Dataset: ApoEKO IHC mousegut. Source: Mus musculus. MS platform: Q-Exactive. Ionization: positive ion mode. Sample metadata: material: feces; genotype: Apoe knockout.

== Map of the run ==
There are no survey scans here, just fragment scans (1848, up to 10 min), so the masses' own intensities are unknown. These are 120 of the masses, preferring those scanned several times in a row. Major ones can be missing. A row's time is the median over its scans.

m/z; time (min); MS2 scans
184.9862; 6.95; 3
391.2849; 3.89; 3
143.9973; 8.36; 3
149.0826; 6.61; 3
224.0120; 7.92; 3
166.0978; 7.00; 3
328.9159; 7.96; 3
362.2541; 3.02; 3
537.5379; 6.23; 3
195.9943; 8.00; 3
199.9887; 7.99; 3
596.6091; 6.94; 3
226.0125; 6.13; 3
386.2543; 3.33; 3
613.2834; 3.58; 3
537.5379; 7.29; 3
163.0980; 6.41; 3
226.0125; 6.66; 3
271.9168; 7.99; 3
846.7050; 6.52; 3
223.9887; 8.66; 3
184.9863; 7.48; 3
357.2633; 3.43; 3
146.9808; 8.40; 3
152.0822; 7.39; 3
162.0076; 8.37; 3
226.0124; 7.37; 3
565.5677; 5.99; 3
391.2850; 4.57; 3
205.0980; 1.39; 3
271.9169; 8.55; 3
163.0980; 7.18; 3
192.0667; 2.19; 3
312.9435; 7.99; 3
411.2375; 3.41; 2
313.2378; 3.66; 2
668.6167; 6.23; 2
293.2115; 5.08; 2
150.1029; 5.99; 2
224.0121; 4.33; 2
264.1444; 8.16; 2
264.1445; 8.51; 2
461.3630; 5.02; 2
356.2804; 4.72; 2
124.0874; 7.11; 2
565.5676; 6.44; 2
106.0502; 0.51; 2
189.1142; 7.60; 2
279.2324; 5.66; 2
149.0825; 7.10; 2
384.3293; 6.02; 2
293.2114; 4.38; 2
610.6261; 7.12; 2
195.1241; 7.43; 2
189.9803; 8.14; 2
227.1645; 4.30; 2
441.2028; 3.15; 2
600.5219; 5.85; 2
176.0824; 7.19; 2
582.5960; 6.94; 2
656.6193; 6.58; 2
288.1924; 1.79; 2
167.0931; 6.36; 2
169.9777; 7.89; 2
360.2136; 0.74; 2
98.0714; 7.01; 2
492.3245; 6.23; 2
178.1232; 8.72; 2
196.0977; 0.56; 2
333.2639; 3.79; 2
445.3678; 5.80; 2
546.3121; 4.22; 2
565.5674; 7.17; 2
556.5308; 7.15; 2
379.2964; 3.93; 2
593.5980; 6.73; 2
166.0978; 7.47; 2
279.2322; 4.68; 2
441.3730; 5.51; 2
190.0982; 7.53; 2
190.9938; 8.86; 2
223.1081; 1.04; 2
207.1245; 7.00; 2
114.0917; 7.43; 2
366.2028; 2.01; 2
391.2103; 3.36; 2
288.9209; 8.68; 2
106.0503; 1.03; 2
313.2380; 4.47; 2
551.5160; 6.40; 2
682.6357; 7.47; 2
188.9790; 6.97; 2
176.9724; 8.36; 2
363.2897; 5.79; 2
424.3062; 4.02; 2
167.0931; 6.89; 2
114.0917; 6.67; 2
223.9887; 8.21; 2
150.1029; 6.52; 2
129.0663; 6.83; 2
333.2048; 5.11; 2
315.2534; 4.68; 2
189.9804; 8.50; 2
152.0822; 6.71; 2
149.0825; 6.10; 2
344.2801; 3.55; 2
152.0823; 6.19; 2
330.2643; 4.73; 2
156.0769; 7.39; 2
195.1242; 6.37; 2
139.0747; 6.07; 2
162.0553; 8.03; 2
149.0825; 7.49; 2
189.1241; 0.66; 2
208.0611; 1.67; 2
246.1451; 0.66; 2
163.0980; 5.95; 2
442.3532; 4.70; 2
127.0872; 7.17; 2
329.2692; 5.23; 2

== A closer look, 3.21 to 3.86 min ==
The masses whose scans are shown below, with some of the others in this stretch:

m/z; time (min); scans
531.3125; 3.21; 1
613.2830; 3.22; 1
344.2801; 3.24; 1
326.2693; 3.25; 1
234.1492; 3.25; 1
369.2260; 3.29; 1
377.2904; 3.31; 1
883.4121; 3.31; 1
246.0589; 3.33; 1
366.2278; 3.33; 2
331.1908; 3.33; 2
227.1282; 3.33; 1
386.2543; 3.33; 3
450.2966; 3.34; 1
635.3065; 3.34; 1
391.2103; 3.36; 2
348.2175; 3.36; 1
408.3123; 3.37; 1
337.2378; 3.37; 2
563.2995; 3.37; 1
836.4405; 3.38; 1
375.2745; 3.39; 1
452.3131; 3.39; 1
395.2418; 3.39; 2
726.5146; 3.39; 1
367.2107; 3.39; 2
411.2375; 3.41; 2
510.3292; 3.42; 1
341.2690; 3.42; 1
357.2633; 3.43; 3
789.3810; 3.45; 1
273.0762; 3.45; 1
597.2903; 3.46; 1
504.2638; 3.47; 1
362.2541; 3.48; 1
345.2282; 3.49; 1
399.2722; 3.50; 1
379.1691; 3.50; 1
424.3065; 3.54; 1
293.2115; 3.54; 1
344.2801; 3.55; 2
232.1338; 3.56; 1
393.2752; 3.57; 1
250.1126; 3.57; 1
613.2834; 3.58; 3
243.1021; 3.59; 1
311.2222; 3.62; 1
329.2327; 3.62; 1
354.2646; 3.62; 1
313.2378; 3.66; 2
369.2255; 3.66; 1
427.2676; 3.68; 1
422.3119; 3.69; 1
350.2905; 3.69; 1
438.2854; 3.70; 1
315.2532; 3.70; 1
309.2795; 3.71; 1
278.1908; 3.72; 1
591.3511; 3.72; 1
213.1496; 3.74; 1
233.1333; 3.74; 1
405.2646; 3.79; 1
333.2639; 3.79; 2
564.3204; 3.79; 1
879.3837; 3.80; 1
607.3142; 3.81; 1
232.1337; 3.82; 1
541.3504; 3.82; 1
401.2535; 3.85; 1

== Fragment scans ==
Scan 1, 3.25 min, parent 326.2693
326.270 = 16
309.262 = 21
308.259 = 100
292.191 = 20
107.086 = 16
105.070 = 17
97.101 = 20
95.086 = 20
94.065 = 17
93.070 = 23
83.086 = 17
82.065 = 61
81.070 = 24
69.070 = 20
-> Tentatively the lipid SPB 19:3;O3 (C19H35NO3, [M+H]+). Confidence 0.73.
Peaks:
- 69.070 C5H9+
- 81.070 C6H9+
- 82.065 C5H8N+
- 83.086 C6H11+
- 93.070 C7H9+
- 94.065 C6H8N+
- 95.086 C7H11+
- 97.101 C7H13+
- 105.070 C8H9+
- 107.086 C8H11+
- 308.259 C19H34NO2+ (loss of H2O)
- 326.270 C19H36NO3+ (precursor)

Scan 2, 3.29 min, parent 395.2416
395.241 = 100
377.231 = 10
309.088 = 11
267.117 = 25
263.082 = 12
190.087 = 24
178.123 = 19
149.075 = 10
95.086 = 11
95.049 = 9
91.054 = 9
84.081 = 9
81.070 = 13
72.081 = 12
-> Precursor loses H2O to 377.231. By mass alone: 95.086 C7H11+, 95.049 C6H7O+, 91.054 C7H7+, 84.081 C5H10N+, 81.070 C6H9+, 72.081 C4H10N+. Possible markers: 91.054 (benzyl or tropylium), 84.081 (lysine or pipecolate immonium). No confident formula. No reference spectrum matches.

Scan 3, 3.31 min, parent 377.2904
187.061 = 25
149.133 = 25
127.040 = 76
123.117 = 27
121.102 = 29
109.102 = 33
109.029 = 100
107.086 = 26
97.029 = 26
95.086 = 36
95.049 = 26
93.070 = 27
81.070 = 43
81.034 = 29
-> By mass alone: 149.133 C11H17+, 127.040 C6H7O3+, 123.117 C9H15+, 121.102 C9H13+, 109.102 C8H13+, 109.029 C6H5O2+, 107.086 C8H11+, 97.029 C5H5O2+, 95.086 C7H11+, 95.049 C6H7O+, 93.070 C7H9+, 81.070 C6H9+, 81.034 C5H5O+. No confident formula. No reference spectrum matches.

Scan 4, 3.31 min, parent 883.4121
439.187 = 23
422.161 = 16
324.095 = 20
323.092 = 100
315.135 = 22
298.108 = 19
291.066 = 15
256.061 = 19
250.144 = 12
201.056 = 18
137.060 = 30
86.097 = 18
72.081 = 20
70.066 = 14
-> By mass alone: 137.060 C8H9O2+, 86.097 C5H12N+, 72.081 C4H10N+, 70.066 C4H8N+. Possible markers: 86.097 (leucine or isoleucine immonium). No confident formula. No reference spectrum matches.

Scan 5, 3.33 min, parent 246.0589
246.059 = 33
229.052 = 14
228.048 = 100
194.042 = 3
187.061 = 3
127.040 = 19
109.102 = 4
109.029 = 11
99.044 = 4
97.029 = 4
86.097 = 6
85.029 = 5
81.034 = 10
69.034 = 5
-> Ion C13H12NO2S+, likely [M+H]+ of C13H11NO2S; structure open. A better scan would help confirm this. Confidence 0.87.
Peaks:
- 69.034 C4H5O+
- 81.034 C5H5O+
- 85.029 C4H5O2+
- 109.029 C6H5O2+
- 228.048 C13H10NOS+ (loss of H2O)
- 246.059 C13H12NO2S+ (precursor)

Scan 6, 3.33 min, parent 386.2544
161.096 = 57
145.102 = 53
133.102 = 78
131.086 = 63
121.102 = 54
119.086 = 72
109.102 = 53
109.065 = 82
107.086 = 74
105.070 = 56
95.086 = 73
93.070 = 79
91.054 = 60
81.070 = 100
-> The ion is C20H36NO6+. Confidence 1.00.
Peaks:
- 81.070 C6H9+
- 91.054 C7H7+
- 93.070 C7H9+
- 95.086 C7H11+
- 105.070 C8H9+
- 107.086 C8H11+
- 109.065 C7H9O+
- 109.102 C8H13+
- 119.086 C9H11+
- 121.102 C9H13+
- 131.086 C10H11+
- 133.102 C10H13+
- 145.102 C11H13+
- 161.096 C11H13O+

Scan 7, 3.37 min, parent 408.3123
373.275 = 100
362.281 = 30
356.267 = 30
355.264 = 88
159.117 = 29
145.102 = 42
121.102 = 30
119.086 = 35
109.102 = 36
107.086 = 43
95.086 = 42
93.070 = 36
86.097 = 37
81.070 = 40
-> The ion is C24H42NO4+. Confidence 0.93.
Peaks:
- 81.070 C6H9+
- 93.070 C7H9+
- 95.086 C7H11+
- 107.086 C8H11+
- 109.102 C8H13+
- 119.086 C9H11+
- 121.102 C9H13+
- 145.102 C11H13+
- 159.117 C12H15+
- 355.264 C24H35O2+ (loss of 2 H2O + NH3)
- 373.275 C24H37O3+ (loss of H2O + NH3)

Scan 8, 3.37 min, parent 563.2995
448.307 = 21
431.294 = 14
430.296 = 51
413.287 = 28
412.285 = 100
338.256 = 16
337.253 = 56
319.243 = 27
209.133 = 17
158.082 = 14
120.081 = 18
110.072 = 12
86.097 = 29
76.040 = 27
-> The ion is C26H47N2O9S+. Confidence 0.92. Class: Steroids and steroid derivatives.
Peaks:
- 76.040 C2H6NO2+
- 86.097 C5H12N+
- 120.081 C8H10N+
- 158.082 C7H12NO3+
- 431.294 C22H43N2O4S+

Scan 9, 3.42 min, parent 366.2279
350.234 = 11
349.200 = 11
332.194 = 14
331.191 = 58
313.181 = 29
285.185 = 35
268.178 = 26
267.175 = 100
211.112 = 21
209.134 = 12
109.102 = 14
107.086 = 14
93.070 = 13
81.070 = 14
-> The ion is C20H32NO5+. Confidence 0.99. Class: Prenol lipids.
Peaks:
- 81.070 C6H9+
- 93.070 C7H9+
- 107.086 C8H11+
- 109.102 C8H13+
- 267.175 C19H23O+
- 285.185 C19H25O2+
- 313.181 C20H25O3+ (loss of 2 H2O + NH3)
- 331.191 C20H27O4+ (loss of H2O + NH3)

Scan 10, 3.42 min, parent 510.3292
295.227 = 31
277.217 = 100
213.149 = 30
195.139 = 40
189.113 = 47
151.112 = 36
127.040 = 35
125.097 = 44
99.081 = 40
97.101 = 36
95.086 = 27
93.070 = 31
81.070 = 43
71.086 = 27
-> Ion C24H48NO10+, likely [M+NH4]+ of C24H44O10; structure open. Confidence 0.89.
Peaks:
- 71.086 C5H11+
- 81.070 C6H9+
- 93.070 C7H9+
- 95.086 C7H11+
- 97.101 C7H13+
- 99.081 C6H11O+
- 125.097 C8H13O+
- 127.040 C6H7O3+
- 151.112 C10H15O+
- 189.113 C9H17O4+
- 195.139 C12H19O2+
- 213.149 C12H21O3+
- 277.217 C18H29O2+

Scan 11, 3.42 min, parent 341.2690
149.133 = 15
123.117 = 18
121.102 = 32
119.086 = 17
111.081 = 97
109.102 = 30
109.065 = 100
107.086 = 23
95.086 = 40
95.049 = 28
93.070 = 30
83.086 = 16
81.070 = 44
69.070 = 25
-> By mass alone: 149.133 C11H17+, 123.117 C9H15+, 121.102 C9H13+, 119.086 C9H11+, 111.081 C7H11O+, 109.102 C8H13+, 109.065 C7H9O+, 107.086 C8H11+, 95.086 C7H11+, 95.049 C6H7O+, 93.070 C7H9+, 83.086 C6H11+, 81.070 C6H9+, 69.070 C5H9+. No confident formula. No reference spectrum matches.

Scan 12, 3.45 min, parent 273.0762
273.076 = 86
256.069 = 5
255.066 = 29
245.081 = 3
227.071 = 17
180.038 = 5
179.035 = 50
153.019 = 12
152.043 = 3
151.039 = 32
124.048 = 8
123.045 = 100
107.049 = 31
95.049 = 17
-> [M+H]+ of C15H12O5; best candidate, uncertain: BIDD:ER0071, O=C1c2c(O)cc(O)cc2OCC1c1ccc(O)cc1. Confidence 0.53. Class: Isoflavonoids.
Peaks:
- 95.049 C6H7O+
- 107.049 C7H7O+
- 123.045 C7H7O2+
- 151.039 C8H7O3+
- 153.019 C7H5O4+
- 179.035 C9H7O4+ (loss of C6H6O)
- 227.071 C14H11O3+ (loss of CH2O2)
- 255.066 C15H11O4+ (loss of H2O)
- 273.076 C15H13O5+ (precursor)
Chance of each structure for C15H12O5 [M+H]+:
- BIDD:ER0071, O=C1c2c(O)cc(O)cc2OCC1c1ccc(O)cc1 0.53
- 6-Hydroxydihydrodaidzein, O=C1c2cc(O)c(O)cc2OCC1c1ccc(O)cc1 0.18
- 8-Hydroxydihydrodaidzein, O=C1c2ccc(O)c(O)c2OCC1c1ccc(O)cc1 0.05
- 7,8-dihydroxy-3-(4-hydroxyphenyl)-3,4-dihydrochromen-2-one, O=C1Oc2c(ccc(O)c2O)CC1c1ccc(O)cc1 0.04
- other 0.20

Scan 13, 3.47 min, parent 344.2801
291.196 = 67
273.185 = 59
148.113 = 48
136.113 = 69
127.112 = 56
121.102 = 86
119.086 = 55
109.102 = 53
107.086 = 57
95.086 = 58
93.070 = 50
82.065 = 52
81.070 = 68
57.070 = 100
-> The ion is C19H38NO4+. A better scan would help confirm this. Confidence 0.97.
Peaks:
- 57.070 C4H9+
- 81.070 C6H9+
- 82.065 C5H8N+
- 93.070 C7H9+
- 95.086 C7H11+
- 107.086 C8H11+
- 109.102 C8H13+
- 119.086 C9H11+
- 121.102 C9H13+
- 127.112 C8H15O+
- 136.113 C9H14N+
- 148.113 C10H14N+

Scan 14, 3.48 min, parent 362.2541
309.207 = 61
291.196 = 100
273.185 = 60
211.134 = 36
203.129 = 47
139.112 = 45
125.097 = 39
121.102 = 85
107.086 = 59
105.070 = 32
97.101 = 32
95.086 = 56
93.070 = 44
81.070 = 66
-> The ion is C18H36NO6+. Confidence 1.00.
Peaks:
- 81.070 C6H9+
- 93.070 C7H9+
- 95.086 C7H11+
- 97.101 C7H13+
- 105.070 C8H9+
- 107.086 C8H11+
- 121.102 C9H13+
- 125.097 C8H13O+
- 139.112 C9H15O+
- 203.129 C10H19O4+
- 273.185 C18H25O2+
- 291.196 C18H27O3+
- 309.207 C18H29O4+ (loss of 2 H2O + NH3)

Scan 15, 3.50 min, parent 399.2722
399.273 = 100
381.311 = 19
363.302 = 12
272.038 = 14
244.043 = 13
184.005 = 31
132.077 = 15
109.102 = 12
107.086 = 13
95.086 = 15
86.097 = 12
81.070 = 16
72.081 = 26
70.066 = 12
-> By mass alone: 109.102 C8H13+, 107.086 C8H11+, 95.086 C7H11+, 86.097 C5H12N+, 81.070 C6H9+, 72.081 C4H10N+, 70.066 C4H8N+. Possible markers: 86.097 (leucine or isoleucine immonium), 70.066 (proline immonium). No confident formula. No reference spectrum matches.

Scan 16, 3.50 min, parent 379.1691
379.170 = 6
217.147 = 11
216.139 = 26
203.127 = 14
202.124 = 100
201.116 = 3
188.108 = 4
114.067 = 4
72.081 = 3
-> Candidate ion formulas, none certain: C19H27N2O4S+, score 0.35. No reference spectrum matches.

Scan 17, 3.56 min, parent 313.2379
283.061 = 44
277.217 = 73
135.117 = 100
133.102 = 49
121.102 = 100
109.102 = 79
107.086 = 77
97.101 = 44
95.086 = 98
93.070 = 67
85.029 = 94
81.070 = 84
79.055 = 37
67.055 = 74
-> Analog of FA 18:2;O; mass difference +15.9949, +O. 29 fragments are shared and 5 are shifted. So [M+H]+ of C18H32O4. Likely change: an extra oxygen (hydroxylated or oxidized form). The link is tentative.
Peaks:
- 67.055 C5H7+
- 79.055 C6H7+
- 81.070 C6H9+
- 85.029 C4H5O2+
- 93.070 C7H9+
- 95.086 C7H11+
- 97.101 C7H13+
- 107.086 C8H11+
- 109.102 C8H13+
- 121.102 C9H13+
- 133.102 C10H13+
- 135.117 C10H15+
- 277.217 C18H29O2+ (loss of 2 H2O)

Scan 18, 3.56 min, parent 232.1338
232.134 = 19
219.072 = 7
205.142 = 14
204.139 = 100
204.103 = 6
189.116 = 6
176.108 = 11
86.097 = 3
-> The ion is C14H18NO2+. Confidence 1.00.
Peaks:
- 176.108 C11H14NO+ (loss of C3H4O)
- 204.103 C12H14NO2+ (loss of C2H4)
- 204.139 C13H18NO+ (loss of CO)
- 232.134 C14H18NO2+ (precursor)

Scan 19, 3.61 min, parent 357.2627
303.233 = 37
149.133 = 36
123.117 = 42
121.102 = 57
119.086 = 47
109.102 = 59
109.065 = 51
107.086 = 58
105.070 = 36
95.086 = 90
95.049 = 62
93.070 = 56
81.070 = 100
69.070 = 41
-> By mass alone: 149.133 C11H17+, 123.117 C9H15+, 121.102 C9H13+, 119.086 C9H11+, 109.102 C8H13+, 109.065 C7H9O+, 107.086 C8H11+, 105.070 C8H9+, 95.086 C7H11+, 95.049 C6H7O+, 93.070 C7H9+, 81.070 C6H9+, 69.070 C5H9+. No confident formula. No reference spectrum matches.

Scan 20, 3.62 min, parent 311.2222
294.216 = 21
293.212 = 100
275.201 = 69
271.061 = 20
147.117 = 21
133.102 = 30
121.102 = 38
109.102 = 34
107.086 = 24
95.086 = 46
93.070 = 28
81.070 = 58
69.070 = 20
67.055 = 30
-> The ion is C18H31O4+. Confidence 1.00. Class: Fatty Acyls.
Peaks:
- 67.055 C5H7+
- 69.070 C5H9+
- 81.070 C6H9+
- 93.070 C7H9+
- 95.086 C7H11+
- 107.086 C8H11+
- 109.102 C8H13+
- 121.102 C9H13+
- 133.102 C10H13+
- 147.117 C11H15+
- 275.201 C18H27O2+ (loss of 2 H2O)
- 293.212 C18H29O3+ (loss of H2O)

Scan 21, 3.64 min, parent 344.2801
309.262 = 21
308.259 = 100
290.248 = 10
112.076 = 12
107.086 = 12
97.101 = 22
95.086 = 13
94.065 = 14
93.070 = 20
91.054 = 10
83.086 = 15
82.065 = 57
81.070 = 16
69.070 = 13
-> The ion is C19H38NO4+. Confidence 0.99.
Peaks:
- 69.070 C5H9+
- 81.070 C6H9+
- 82.065 C5H8N+
- 83.086 C6H11+
- 91.054 C7H7+
- 93.070 C7H9+
- 94.065 C6H8N+
- 95.086 C7H11+
- 97.101 C7H13+
- 107.086 C8H11+
- 112.076 C6H10NO+
- 290.248 C19H32NO+ (loss of 3 H2O)
- 308.259 C19H34NO2+ (loss of 2 H2O)

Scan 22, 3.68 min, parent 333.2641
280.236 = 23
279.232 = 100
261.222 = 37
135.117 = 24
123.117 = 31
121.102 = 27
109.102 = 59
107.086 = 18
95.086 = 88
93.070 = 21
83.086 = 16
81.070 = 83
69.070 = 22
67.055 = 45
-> Ion C18H37O5+, likely [M+H]+ of C18H36O5; structure open. Confidence 0.97. Class: Fatty Acyls.
Peaks:
- 67.055 C5H7+
- 69.070 C5H9+
- 81.070 C6H9+
- 83.086 C6H11+
- 93.070 C7H9+
- 95.086 C7H11+
- 107.086 C8H11+
- 109.102 C8H13+
- 121.102 C9H13+
- 123.117 C9H15+
- 135.117 C10H15+
- 261.222 C18H29O+
- 279.232 C18H31O2+ (loss of 3 H2O)
Chance of each structure for C18H36O5 [M+H]+:
- CCCCCC(O)C(O)CC(O)CCCCCCCCC(=O)O (in silico) 0.05
- 9,10,13-trihydroxystearic acid, CCCCCC(O)CCC(O)C(O)CCCCCCCC(=O)O 0.04
- 9,12,13-trihydroxyoctadecanoic acid, CCCCCC(O)C(O)CCC(O)CCCCCCCC(=O)O (in silico) 0.03
- other 0.88

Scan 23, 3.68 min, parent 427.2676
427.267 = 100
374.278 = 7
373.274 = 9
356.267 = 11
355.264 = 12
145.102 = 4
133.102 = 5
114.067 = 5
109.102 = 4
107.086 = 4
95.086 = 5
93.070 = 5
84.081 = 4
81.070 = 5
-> By mass alone: 145.102 C11H13+, 133.102 C10H13+, 114.067 C4H8N3O+, 109.102 C8H13+, 107.086 C8H11+, 95.086 C7H11+, 93.070 C7H9+, 84.081 C5H10N+, 81.070 C6H9+. Possible markers: 84.081 (lysine or pipecolate immonium). No confident formula. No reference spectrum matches.

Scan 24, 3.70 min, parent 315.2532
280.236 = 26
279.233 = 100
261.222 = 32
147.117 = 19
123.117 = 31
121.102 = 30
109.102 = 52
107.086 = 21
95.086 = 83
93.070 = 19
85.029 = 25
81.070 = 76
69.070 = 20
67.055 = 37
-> Tentatively the lipid FA 18:1;O2 (C18H34O4, [M+H]+). Confidence 0.53.
Peaks:
- 67.055 C5H7+
- 69.070 C5H9+
- 81.070 C6H9+
- 85.029 C4H5O2+
- 93.070 C7H9+
- 95.086 C7H11+
- 107.086 C8H11+
- 109.102 C8H13+
- 121.102 C9H13+
- 123.117 C9H15+
- 147.117 C11H15+
- 261.222 C18H29O+ (loss of 3 H2O)
- 279.233 C18H31O2+ (loss of 2 H2O)

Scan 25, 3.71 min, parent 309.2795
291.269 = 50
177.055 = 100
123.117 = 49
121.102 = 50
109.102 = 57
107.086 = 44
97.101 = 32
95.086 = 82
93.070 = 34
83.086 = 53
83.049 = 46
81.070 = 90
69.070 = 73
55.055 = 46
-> The ion is C20H37O2+. Confidence 1.00.
Peaks:
- 55.055 C4H7+
- 69.070 C5H9+
- 81.070 C6H9+
- 83.049 C5H7O+
- 83.086 C6H11+
- 93.070 C7H9+
- 95.086 C7H11+
- 97.101 C7H13+
- 107.086 C8H11+
- 109.102 C8H13+
- 121.102 C9H13+
- 123.117 C9H15+
- 291.269 C20H35O+ (loss of H2O)

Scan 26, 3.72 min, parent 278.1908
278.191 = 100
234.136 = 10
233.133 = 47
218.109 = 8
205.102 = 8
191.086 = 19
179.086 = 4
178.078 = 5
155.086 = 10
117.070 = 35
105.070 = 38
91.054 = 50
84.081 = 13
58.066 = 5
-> Amitriptyline, C20H23N, [M+H]+, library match (level 2). SMILES CN(C)CCC=C1c2ccccc2CCc2ccccc21. Belongs to Benzenoids > Dibenzocycloheptenes.
Peaks:
- 58.066 C3H8N+ dimethyliminium
- 84.081 C5H10N+
- 91.054 C7H7+ benzyl/tropylium
- 105.070 C8H9+
- 117.070 C9H9+
- 155.086 C12H11+
- 179.086 C14H11+ (loss of C6H13N)
- 191.086 C15H11+ (loss of C5H13N)
- 205.102 C16H13+ from *C=C1c2ccccc2CCc2ccccc21
- 218.109 C17H14+•
- 233.133 C18H17+ (loss of C2H7N)
- 278.191 C20H24N+ (precursor)

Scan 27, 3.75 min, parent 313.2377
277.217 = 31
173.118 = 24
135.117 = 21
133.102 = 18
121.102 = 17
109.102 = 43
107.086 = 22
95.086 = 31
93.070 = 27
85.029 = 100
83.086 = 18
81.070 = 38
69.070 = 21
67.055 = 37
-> Ion C18H33O4+, likely [M+H]+ of C18H32O4; structure open. Confidence 0.73.
Peaks:
- 67.055 C5H7+
- 69.070 C5H9+
- 81.070 C6H9+
- 83.086 C6H11+
- 85.029 C4H5O2+
- 93.070 C7H9+
- 95.086 C7H11+
- 107.086 C8H11+
- 109.102 C8H13+
- 121.102 C9H13+
- 133.102 C10H13+
- 135.117 C10H15+
- 173.118 C9H17O3+
- 277.217 C18H29O2+ (loss of 2 H2O)

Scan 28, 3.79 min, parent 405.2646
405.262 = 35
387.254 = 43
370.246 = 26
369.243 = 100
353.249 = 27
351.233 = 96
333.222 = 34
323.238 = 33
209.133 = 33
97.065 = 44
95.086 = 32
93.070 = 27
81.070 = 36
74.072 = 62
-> [M+H]+ of C24H36O5; a weak lead is 7alpha,12alpha-dihydroxy-3-oxochol-4-en-24-oate, CC(CCC(=O)O)C1CCC2C3C(O)CC4=CC(=O)CCC4(C)C3CC(O)C12C or something close to it. Confidence 0.51.
Peaks:
- 81.070 C6H9+
- 93.070 C7H9+
- 95.086 C7H11+
- 97.065 C6H9O+
- 209.133 C16H17+
- 323.238 C23H31O+
- 333.222 C24H29O+
- 351.233 C24H31O2+ (loss of 3 H2O)
- 369.243 C24H33O3+ (loss of 2 H2O)
- 387.254 C24H35O4+ (loss of H2O)
- 405.262 C24H37O5+ (precursor)
Chance of each structure for C24H36O5 [M+H]+:
- 7alpha,12alpha-dihydroxy-3-oxochol-4-en-24-oate, CC(CCC(=O)O)C1CCC2C3C(O)CC4=CC(=O)CCC4(C)C3CC(O)C12C 0.36
- 3alpha,12alpha-Dihydroxy-6-oxo-5beta-chol-7-en-24-oic Acid, CC(CCC(=O)O)C1CCC2C3=CC(=O)C4CC(O)CCC4(C)C3CC(O)C21C 0.12
- other 0.52

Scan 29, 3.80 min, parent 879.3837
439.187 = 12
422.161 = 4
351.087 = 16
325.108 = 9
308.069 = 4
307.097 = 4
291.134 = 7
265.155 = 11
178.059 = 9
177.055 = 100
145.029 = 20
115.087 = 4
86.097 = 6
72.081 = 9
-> Ion C48H55N4O12+, likely [M+H]+ of C48H54N4O12; structure open. Confidence 0.89.
Peaks:
- 72.081 C4H10N+
- 86.097 C5H12N+
- 145.029 C9H5O2+
- 177.055 C10H9O3+
- 265.155 C14H21N2O3+
- 291.134 C15H19N2O4+
- 325.108 C19H17O5+
- 351.087 C20H15O6+
- 422.161 C24H24NO6+
- 439.187 C24H27N2O6+

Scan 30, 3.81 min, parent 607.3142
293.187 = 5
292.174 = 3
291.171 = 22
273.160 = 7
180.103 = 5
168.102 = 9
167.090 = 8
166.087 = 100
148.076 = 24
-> Tentative composition C33H43N4O7+. Confidence 0.88.
Peaks:
- 148.076 C9H10NO+
- 166.087 C9H12NO2+
- 168.102 C9H14NO2+
- 180.103 C10H14NO2+
- 273.160 C16H21N2O2+
- 291.171 C16H23N2O3+
- 293.187 C16H25N2O3+

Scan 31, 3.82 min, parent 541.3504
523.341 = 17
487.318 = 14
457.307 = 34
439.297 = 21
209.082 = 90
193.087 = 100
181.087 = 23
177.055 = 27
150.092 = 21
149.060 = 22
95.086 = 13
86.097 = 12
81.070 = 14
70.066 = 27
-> Precursor loses H2O to 523.341. By mass alone: 150.092 C9H12NO+, 95.086 C7H11+, 86.097 C5H12N+, 81.070 C6H9+, 70.066 C4H8N+. Possible markers: 70.066 (proline immonium). No confident formula. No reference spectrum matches.

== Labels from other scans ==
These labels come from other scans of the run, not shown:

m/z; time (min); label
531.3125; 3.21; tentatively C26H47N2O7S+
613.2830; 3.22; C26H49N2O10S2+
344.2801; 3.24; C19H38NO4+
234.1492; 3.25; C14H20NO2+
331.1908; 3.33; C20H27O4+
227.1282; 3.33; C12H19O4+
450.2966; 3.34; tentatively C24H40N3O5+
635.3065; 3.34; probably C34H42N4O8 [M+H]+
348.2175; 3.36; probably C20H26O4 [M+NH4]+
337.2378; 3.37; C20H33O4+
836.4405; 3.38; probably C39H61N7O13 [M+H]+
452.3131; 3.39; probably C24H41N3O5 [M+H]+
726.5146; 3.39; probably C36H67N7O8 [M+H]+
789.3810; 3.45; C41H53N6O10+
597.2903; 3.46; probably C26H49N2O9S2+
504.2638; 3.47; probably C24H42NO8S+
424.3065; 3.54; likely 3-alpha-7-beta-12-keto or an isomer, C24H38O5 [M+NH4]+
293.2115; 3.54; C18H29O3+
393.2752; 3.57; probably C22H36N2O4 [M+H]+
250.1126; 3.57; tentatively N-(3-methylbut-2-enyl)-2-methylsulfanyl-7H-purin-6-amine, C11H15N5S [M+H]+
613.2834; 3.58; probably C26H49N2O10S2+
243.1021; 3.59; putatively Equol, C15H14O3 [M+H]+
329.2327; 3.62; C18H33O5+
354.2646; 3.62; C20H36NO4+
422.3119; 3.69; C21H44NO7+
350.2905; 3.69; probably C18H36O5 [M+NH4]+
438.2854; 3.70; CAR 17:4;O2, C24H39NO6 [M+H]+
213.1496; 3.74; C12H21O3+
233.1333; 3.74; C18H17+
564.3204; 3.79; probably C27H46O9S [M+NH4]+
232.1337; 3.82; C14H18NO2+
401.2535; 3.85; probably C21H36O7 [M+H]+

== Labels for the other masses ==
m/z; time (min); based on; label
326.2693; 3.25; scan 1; tentatively SPB 19:3;O3, C19H35NO3 [M+H]+
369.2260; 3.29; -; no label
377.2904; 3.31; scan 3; no label
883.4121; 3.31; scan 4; no label
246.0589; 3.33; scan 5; probably C13H11NO2S [M+H]+
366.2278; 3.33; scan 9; C20H32NO5+
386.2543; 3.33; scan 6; C20H36NO6+
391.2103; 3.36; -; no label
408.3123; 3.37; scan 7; C24H42NO4+
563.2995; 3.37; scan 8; C26H47N2O9S+
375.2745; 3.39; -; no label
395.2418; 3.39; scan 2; no label
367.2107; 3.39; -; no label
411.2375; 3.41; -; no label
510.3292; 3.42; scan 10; probably C24H44O10 [M+NH4]+
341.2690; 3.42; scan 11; no label
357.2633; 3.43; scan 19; no label
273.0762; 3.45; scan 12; tentatively BIDD:ER0071, C15H12O5 [M+H]+
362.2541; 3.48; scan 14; C18H36NO6+
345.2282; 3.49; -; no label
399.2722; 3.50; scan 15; no label
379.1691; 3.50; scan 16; no label
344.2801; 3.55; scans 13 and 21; probably C19H38NO4+
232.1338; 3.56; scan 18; C14H18NO2+
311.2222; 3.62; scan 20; C18H31O4+
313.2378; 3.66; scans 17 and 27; probably C18H32O4 [M+H]+
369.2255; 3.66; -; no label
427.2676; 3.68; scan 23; no label
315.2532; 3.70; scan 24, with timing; tentatively FA 18:1;O2, C18H34O4 [M+H]+, though it may just be [M+H-H2O]+ of the molecule that gives 350.2905 (C18H36O5)
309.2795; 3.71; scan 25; C20H37O2+
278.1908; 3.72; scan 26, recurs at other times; putatively Amitriptyline, C20H23N [M+H]+ (perhaps background, or a peak's tail)
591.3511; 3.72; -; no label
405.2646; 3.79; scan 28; tentatively 7alpha,12alpha-dihydroxy-3-oxochol-4-en-24-oate or an isomer, C24H36O5 [M+H]+
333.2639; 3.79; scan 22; probably C18H36O5 [M+H]+
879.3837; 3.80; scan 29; probably C48H54N4O12 [M+H]+
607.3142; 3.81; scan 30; tentatively C33H43N4O7+
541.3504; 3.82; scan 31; no label